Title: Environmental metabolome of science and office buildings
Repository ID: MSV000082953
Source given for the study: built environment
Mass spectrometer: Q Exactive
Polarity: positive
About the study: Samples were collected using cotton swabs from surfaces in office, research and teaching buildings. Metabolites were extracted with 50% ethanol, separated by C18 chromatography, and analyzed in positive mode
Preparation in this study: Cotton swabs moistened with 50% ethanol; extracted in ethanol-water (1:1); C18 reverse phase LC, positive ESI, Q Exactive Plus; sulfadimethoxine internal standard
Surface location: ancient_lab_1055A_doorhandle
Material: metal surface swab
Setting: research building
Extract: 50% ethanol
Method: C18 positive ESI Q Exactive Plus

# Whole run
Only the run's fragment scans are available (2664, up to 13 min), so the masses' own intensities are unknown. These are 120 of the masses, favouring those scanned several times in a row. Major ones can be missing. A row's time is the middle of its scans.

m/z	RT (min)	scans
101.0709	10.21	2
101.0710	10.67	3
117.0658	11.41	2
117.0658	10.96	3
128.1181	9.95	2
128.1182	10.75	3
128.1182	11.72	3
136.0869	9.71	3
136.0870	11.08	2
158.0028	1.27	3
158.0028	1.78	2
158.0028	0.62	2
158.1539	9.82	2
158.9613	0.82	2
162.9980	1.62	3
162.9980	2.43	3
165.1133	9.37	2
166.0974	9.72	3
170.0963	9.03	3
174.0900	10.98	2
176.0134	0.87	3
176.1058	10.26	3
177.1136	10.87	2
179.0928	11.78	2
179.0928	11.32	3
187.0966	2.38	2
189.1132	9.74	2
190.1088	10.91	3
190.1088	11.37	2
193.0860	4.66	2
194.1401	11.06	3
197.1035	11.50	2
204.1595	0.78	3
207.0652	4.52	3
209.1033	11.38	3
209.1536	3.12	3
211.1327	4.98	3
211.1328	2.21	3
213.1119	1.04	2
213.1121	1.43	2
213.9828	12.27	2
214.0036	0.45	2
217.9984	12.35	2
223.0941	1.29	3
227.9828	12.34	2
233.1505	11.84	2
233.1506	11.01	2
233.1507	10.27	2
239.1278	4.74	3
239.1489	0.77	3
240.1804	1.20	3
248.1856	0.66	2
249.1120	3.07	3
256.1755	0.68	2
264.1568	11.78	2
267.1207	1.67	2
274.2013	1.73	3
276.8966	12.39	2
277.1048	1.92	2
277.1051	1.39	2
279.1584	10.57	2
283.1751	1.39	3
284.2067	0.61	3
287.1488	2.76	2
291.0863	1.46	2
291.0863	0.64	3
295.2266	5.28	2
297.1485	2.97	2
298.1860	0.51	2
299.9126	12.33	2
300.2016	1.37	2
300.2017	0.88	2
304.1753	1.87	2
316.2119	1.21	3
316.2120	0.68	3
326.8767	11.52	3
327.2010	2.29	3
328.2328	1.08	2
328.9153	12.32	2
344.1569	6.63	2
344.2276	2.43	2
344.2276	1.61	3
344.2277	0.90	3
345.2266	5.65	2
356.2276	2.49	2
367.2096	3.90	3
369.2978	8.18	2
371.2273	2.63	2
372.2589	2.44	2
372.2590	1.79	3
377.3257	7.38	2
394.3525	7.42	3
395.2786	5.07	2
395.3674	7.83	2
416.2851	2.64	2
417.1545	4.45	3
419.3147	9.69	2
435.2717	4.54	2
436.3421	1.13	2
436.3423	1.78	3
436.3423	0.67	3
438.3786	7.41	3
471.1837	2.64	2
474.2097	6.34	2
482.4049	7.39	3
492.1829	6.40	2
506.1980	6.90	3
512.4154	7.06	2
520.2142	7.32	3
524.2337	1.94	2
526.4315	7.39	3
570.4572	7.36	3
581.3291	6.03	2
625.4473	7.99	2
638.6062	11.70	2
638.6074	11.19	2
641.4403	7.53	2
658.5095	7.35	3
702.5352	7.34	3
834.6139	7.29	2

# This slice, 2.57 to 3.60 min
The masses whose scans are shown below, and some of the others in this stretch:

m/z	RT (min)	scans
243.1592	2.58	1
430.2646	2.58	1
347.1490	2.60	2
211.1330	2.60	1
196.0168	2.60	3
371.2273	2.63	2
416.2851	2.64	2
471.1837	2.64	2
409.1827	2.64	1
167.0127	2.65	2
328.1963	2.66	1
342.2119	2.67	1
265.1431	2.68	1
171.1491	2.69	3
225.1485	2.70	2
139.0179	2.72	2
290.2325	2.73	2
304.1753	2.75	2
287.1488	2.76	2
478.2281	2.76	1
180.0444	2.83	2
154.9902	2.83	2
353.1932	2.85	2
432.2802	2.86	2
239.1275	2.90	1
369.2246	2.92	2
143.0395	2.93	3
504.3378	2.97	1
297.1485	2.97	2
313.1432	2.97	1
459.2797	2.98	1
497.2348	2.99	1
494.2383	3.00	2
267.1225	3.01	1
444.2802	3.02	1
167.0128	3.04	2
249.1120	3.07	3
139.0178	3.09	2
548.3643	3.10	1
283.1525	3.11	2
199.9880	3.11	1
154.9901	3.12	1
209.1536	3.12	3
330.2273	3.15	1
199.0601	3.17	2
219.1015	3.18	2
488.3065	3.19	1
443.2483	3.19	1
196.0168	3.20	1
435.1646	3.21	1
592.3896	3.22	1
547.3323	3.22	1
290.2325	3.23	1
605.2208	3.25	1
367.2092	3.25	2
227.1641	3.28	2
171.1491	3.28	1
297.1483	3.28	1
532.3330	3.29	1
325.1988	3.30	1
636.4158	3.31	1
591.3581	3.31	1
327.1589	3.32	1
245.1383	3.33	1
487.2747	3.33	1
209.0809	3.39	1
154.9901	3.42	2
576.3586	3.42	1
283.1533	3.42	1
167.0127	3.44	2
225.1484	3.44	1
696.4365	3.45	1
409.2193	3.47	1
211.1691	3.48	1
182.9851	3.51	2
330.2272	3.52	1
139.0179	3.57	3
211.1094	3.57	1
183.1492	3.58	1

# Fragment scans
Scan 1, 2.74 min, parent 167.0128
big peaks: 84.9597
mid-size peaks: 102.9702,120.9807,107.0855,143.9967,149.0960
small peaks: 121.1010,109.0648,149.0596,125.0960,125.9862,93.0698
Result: Probably not a sample metabolite as such: calcium adduct ion, CaC5H7N2O2+.

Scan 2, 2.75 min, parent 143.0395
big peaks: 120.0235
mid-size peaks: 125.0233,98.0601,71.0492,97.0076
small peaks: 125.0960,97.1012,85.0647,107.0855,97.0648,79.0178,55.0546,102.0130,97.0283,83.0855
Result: Low-mass fragments fit 98.0601 C5H8NO+, 97.0648 C6H9O+, 71.0492 C4H7O+.

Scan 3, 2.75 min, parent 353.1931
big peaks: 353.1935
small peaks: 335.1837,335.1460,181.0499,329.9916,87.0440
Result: Ion C17H30NaO6+, likely [M+Na]+ of C17H30O6; structure open.
Fragment ions: 353.1935: C17H30NaO6+ precursor | 335.1837: C17H28NaO5+ | 181.0499: C9H9O4+ | 87.0440: C4H7O2+

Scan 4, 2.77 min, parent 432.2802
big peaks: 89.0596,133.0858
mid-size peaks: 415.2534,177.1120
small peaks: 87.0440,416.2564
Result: [M+NH4]+ of C18H38O10, probably Nonaethylene glycol, OCCOCCOCCOCCOCCOCCOCCOCCOCCO. Class: Organooxygen compounds.
Fragment ions: 415.2534: C18H39O10+ | 177.1120: C8H17O4+ from *CCOCCOCCOCCO | 133.0858: C6H13O3+ from *CCOCCOCCO | 89.0596: C4H9O2+ from *CCOCCO | 87.0440: C4H7O2+
Possible structures for C18H38O10 [M+NH4]+ (probability): 88% Nonaethylene glycol, OCCOCCOCCOCCOCCOCCOCCOCCOCCO | 12% none of these

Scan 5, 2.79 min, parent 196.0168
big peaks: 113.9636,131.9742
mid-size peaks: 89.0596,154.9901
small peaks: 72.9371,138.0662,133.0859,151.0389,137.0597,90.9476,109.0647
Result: Probably not a sample metabolite as such: iron adduct ion, FeC6H10N3O+.

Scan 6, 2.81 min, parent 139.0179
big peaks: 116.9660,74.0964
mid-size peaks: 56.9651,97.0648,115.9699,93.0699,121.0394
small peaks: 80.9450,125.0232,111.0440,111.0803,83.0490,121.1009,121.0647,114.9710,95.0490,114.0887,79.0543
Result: No annotation.

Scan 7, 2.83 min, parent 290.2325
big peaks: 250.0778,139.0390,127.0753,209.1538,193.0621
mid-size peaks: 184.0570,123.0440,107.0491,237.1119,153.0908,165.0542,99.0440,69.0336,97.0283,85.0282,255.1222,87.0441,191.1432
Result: Tentative composition C15H32NO4+.
Fragment ions: 209.1538: C13H21O2+ | 191.1432: C13H19O+ | 153.0908: C9H13O2+ | 127.0753: C7H11O2+ | 123.0440: C7H7O2+ | 107.0491: C7H7O+ | 99.0440: C5H7O2+ | 97.0283: C5H5O2+ | 87.0441: C4H7O2+ | 85.0282: C4H5O2+ | 69.0336: C4H5O+

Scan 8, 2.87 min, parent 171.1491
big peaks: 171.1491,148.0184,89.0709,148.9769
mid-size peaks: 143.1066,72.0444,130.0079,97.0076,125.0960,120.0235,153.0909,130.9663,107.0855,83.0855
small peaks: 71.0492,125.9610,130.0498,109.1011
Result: The ion is C9H19N2O+. A better scan would help confirm this.

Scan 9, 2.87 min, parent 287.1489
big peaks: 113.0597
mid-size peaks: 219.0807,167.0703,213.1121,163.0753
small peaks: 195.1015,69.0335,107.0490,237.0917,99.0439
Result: Tentative composition C14H23O6+.
Fragment ions: 213.1121: C11H17O4+ | 195.1015: C11H15O3+ | 167.0703: C9H11O3+ | 113.0597: C6H9O2+ | 107.0490: C7H7O+ | 99.0439: C5H7O2+ | 69.0335: C4H5O+
Possible structures for C14H22O6 [M+H]+ (probability): 11% C=C(C)C(=O)OCCOCCOCCOC(=O)C(=C)C | 89% none of these

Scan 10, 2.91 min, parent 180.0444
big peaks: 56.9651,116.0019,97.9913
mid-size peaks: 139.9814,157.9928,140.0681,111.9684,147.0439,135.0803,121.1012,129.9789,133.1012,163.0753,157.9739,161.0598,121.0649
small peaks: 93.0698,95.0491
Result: Not annotated.

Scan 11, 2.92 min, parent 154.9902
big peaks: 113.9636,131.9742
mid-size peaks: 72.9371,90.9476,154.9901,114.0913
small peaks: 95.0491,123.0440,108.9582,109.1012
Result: Reads as inorganic or metal-containing ion.

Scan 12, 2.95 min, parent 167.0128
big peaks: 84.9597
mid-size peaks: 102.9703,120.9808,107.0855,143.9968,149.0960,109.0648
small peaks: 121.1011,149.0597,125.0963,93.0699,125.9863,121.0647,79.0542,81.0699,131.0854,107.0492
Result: Reads as inorganic or metal-containing ion.

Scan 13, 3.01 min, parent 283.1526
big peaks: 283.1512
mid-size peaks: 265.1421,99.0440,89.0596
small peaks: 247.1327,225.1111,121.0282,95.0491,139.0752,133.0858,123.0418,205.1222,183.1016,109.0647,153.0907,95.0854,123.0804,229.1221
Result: Precursor loses H2O to 265.1421, 2 H2O to 247.1327, 3 H2O to 229.1221. Low-mass fragments fit 133.0858 C6H13O3+, 123.0804 C8H11O+, 109.0647 C7H9O+, 99.0440 C5H7O2+, 95.0854 C7H11+, 95.0491 C6H7O+, 89.0596 C4H9O2+. Commonly read as 133.0858 (polyethylene glycol unit), 89.0596 (polyethylene glycol unit), though other structures fit.

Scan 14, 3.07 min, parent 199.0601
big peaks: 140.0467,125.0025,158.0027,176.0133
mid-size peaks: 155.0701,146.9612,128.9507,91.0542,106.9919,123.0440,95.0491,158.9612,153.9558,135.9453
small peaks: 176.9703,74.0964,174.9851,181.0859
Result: Ion C9H11O5+, likely [M+H]+ of C9H10O5; structure open.

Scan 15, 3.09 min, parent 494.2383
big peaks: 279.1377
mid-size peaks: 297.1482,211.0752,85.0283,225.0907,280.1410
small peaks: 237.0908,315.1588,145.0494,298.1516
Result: Ion C25H36NO9+, likely [M+NH4]+ of C25H32O9; structure open. Much of the strong signal is not assigned to this ion.

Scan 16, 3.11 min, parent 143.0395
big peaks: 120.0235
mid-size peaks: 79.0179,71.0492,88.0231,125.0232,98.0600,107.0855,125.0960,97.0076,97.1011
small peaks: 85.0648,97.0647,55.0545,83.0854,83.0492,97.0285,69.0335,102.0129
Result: Low-mass fragments fit 98.0600 C5H8NO+, 97.0647 C6H9O+, 83.0492 C5H7O+, 71.0492 C4H7O+.

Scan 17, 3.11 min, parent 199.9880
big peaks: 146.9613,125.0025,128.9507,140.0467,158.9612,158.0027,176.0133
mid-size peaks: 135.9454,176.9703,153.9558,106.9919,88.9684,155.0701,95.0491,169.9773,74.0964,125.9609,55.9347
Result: Probably not a sample metabolite as such: iron adduct ion, FeC5H8N2O3+.

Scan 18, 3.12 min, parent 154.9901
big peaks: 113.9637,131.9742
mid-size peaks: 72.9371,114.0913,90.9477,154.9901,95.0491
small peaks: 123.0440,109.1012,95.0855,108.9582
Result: Probably not a sample metabolite as such: iron adduct ion, FeC4H7N2O+.

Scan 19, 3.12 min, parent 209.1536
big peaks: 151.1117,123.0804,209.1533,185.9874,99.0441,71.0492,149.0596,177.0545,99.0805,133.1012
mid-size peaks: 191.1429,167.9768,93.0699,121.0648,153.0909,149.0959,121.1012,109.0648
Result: Ion C13H21O2+, likely [M+H]+ of C13H20O2; structure open.
Fragment ions: 209.1533: C13H21O2+ precursor | 191.1429: C13H19O+ | 153.0909: C9H13O2+ | 151.1117: C10H15O+ | 149.0959: C10H13O+ | 133.1012: C10H13+ | 123.0804: C8H11O+ | 121.1012: C9H13+ | 121.0648: C8H9O+ | 109.0648: C7H9O+ | 99.0805: C6H11O+ | 99.0441: C5H7O2+ | 93.0699: C7H9+ | 71.0492: C4H7O+

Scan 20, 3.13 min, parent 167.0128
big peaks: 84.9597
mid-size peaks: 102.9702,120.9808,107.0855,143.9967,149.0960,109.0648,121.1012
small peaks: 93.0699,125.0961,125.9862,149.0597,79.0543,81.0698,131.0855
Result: Reads as inorganic or metal-containing ion.

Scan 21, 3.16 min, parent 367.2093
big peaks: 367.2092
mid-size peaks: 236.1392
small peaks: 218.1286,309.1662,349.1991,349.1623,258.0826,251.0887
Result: [M+Na]+ of C18H32O6; a weak lead is delta14-9-PhytoF, CCC(O)C=CC(O)C1CC(O)C(CCCCCCCC(=O)O)O1 or something close to it. A better scan would help confirm this.
Fragment ions: 367.2092: C18H32NaO6+ precursor | 349.1991: C18H30NaO5+ | 309.1662: C15H26NaO5+ | 251.0887: C11H16NaO5+
Possible structures for C18H32O6 [M+Na]+ (probability): 12% delta14-9-PhytoF, CCC(O)C=CC(O)C1CC(O)C(CCCCCCCC(=O)O)O1 | 5% delta10-13-PhytoF, CCC1OC(C(O)C=CC(O)CCCCCCCC(=O)O)CC1O | 5% delta14-10-PhytoF, CCC(O)C=CC1OC(C(O)CCCCCCCC(=O)O)CC1O | 5% FA 18:2+4O, CCC(O)C1CC(O)C(C=CC(O)CCCCCCCC(=O)O)O1 | 4% CCC(O)C1CC(O)C(CC=CCC(O)CCCCCC(=O)O)O1 | 69% none of these

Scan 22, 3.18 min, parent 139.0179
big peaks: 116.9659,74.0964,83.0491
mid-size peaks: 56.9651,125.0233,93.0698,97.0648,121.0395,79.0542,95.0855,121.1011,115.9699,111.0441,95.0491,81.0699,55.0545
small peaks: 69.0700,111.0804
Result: Low-mass fragments fit 55.0545 C4H7+.

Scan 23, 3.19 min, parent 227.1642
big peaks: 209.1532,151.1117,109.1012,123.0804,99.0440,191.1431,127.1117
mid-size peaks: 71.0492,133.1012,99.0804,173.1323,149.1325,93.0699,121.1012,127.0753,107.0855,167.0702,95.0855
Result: Ion C13H23O3+, likely [M+H]+ of C13H22O3; structure open.
Fragment ions: 209.1532: C13H21O2+ | 191.1431: C13H19O+ | 173.1323: C13H17+ | 151.1117: C10H15O+ | 149.1325: C11H17+ | 133.1012: C10H13+ | 127.1117: C8H15O+ | 127.0753: C7H11O2+ | 123.0804: C8H11O+ | 121.1012: C9H13+ | 109.1012: C8H13+ | 107.0855: C8H11+ | 99.0804: C6H11O+ | 99.0440: C5H7O2+ | 95.0855: C7H11+ | 93.0699: C7H9+ | 71.0492: C4H7O+
Possible structures for C13H22O3 [M+H]+ (probability): 17% 6,6-dimethyl-2,5,10-undecanetrione, CC(=O)CCCC(C)(C)C(=O)CCC(C)=O | 83% none of these

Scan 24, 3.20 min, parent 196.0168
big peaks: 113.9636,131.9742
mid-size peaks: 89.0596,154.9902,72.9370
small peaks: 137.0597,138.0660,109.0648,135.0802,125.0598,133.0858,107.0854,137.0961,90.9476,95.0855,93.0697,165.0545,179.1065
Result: Probably not a sample metabolite as such: iron adduct ion, FeC6H10N3O+.

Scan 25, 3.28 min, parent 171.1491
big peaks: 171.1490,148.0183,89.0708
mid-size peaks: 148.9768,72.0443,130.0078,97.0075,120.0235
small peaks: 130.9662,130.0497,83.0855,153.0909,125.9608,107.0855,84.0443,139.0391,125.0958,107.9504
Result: Tentative composition C9H19N2O+. A better scan would help confirm this.

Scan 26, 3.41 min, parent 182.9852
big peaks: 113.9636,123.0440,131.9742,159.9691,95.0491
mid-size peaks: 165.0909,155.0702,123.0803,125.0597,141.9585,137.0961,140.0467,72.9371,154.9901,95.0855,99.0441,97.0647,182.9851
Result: Probably not a sample metabolite as such: iron adduct ion, FeC5H7N2O2+.

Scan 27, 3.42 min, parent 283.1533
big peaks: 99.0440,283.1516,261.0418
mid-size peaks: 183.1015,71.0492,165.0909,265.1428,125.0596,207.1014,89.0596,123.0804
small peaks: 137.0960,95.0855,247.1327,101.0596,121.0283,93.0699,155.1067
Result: Precursor loses H2O to 265.1428. Low-mass fragments fit 155.1067 C9H15O2+, 137.0960 C9H13O+, 125.0596 C7H9O2+, 123.0804 C8H11O+, 101.0596 C5H9O2+, 99.0440 C5H7O2+, 95.0855 C7H11+, 93.0699 C7H9+, 89.0596 C4H9O2+, 71.0492 C4H7O+.

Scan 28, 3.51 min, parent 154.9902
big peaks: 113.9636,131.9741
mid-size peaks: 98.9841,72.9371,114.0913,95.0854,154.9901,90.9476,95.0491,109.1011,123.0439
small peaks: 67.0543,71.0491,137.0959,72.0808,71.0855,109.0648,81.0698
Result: Reads as inorganic or metal-containing ion.

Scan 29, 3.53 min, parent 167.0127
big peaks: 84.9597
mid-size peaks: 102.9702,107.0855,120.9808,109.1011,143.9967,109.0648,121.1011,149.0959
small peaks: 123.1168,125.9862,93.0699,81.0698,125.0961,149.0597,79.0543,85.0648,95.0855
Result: Probably not a sample metabolite as such: calcium adduct ion, CaC5H7N2O2+.

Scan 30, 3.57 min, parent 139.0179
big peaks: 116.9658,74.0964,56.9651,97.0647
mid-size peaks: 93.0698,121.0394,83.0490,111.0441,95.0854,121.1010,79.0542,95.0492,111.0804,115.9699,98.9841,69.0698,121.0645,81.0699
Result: Not annotated.

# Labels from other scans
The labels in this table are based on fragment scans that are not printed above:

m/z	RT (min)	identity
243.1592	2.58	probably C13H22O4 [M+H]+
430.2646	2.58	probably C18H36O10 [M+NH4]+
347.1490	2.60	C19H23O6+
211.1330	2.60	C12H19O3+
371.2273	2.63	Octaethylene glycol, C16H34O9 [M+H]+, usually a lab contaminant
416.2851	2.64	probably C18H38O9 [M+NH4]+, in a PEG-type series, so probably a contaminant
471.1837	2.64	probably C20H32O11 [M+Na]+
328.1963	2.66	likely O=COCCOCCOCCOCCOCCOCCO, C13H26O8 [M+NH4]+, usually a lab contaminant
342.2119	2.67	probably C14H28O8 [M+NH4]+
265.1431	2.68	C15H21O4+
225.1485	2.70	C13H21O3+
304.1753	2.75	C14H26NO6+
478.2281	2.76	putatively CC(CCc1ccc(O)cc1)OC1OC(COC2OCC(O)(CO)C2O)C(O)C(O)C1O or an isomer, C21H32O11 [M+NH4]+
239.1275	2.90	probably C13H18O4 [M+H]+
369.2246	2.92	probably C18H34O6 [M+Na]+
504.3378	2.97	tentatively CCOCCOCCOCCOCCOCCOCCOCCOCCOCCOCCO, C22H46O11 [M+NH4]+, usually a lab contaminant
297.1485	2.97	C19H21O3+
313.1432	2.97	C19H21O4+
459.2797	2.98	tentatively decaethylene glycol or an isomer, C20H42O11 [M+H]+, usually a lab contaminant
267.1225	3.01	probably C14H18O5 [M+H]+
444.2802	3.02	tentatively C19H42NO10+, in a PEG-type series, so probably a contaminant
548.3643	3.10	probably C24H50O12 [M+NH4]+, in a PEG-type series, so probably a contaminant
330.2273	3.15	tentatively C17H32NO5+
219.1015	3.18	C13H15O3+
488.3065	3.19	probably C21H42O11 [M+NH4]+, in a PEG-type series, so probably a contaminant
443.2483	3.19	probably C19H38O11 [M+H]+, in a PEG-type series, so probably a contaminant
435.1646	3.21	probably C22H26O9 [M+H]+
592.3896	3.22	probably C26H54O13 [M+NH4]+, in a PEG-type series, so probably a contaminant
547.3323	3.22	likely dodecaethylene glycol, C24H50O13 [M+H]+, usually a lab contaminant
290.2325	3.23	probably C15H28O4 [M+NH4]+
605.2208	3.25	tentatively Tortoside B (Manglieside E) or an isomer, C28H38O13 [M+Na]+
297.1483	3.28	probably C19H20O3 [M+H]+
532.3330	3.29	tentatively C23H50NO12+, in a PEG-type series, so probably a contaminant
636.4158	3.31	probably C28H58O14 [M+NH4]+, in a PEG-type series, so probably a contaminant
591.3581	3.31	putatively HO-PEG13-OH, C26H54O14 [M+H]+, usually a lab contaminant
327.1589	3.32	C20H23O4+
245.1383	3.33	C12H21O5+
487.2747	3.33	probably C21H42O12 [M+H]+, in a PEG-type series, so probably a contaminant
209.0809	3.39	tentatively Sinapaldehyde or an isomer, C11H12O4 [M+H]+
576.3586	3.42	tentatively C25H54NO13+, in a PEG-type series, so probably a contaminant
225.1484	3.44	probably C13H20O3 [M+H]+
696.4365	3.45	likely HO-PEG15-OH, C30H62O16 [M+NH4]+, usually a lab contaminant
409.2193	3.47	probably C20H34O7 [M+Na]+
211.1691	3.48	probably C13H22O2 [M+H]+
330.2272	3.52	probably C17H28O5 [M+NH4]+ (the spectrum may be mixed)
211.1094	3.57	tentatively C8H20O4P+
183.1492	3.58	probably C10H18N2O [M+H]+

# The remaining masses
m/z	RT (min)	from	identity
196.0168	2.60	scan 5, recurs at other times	probably an iron adduct ion (perhaps background, or a peak's tail)
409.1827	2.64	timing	probably [M+K]+ of the molecule that gives 371.2273 (Octaethylene glycol), usually a lab contaminant
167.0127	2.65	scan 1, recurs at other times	probably a calcium adduct ion (perhaps background, or a peak's tail)
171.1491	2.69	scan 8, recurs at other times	probably C9H19N2O+ (perhaps background, or a peak's tail)
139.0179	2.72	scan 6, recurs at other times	unassigned (perhaps background, or a peak's tail)
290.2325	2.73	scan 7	tentatively C15H32NO4+
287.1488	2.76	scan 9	tentatively C14H23O6+
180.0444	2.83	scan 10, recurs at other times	unassigned (perhaps background, or a peak's tail)
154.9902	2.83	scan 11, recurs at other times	probably an inorganic or metal-containing ion (perhaps background, or a peak's tail)
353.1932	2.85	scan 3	probably C17H30O6 [M+Na]+
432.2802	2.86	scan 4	likely Nonaethylene glycol, C18H38O10 [M+NH4]+, usually a lab contaminant
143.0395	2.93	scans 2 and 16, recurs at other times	unassigned (perhaps background, or a peak's tail)
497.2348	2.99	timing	probably [M+K]+ of the molecule that gives 459.2797 (tentatively decaethylene glycol or an isomer), usually a lab contaminant
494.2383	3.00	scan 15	probably C25H32O9 [M+NH4]+ (the spectrum may be mixed)
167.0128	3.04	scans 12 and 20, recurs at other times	probably an inorganic or metal-containing ion (perhaps background, or a peak's tail)
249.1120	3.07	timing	probably [M+H-H2O]+ of the molecule that gives 267.1225 (C14H18O5)
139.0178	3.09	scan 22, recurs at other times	unassigned (perhaps background, or a peak's tail)
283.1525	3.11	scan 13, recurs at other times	unassigned (perhaps background, or a peak's tail)
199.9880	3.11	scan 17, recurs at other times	probably an iron adduct ion (perhaps background, or a peak's tail)
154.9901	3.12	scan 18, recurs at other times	probably an iron adduct ion (perhaps background, or a peak's tail)
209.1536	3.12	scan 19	probably C13H20O2 [M+H]+
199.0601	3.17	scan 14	probably C9H10O5 [M+H]+
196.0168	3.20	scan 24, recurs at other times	probably an iron adduct ion (perhaps background, or a peak's tail)
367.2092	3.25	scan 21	tentatively delta14-9-PhytoF or an isomer, C18H32O6 [M+Na]+
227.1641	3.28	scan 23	probably C13H22O3 [M+H]+
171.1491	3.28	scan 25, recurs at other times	tentatively C9H19N2O+ (perhaps background, or a peak's tail)
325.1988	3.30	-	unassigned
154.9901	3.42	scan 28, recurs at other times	probably an inorganic or metal-containing ion (perhaps background, or a peak's tail)
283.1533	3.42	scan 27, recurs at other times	unassigned (perhaps background, or a peak's tail)
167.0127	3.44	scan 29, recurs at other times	probably a calcium adduct ion (perhaps background, or a peak's tail)
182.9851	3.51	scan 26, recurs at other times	probably an iron adduct ion (perhaps background, or a peak's tail)
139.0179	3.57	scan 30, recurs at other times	unassigned (perhaps background, or a peak's tail)

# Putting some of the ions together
- At 2.63 min, 2 masses probably come from one molecule, Octaethylene glycol (C16H34O9), usually a lab contaminant: 371.2273 [M+H]+ and 409.1827 [M+K]+.
- At 2.98 min, 2 masses probably come from one molecule, tentatively decaethylene glycol or an isomer (C20H42O11), usually a lab contaminant: 459.2797 [M+H]+ and 497.2348 [M+K]+.
- At 3.01 min, 2 masses probably come from one molecule, C14H18O5: 267.1225 [M+H]+ and 249.1120 [M+H-H2O]+.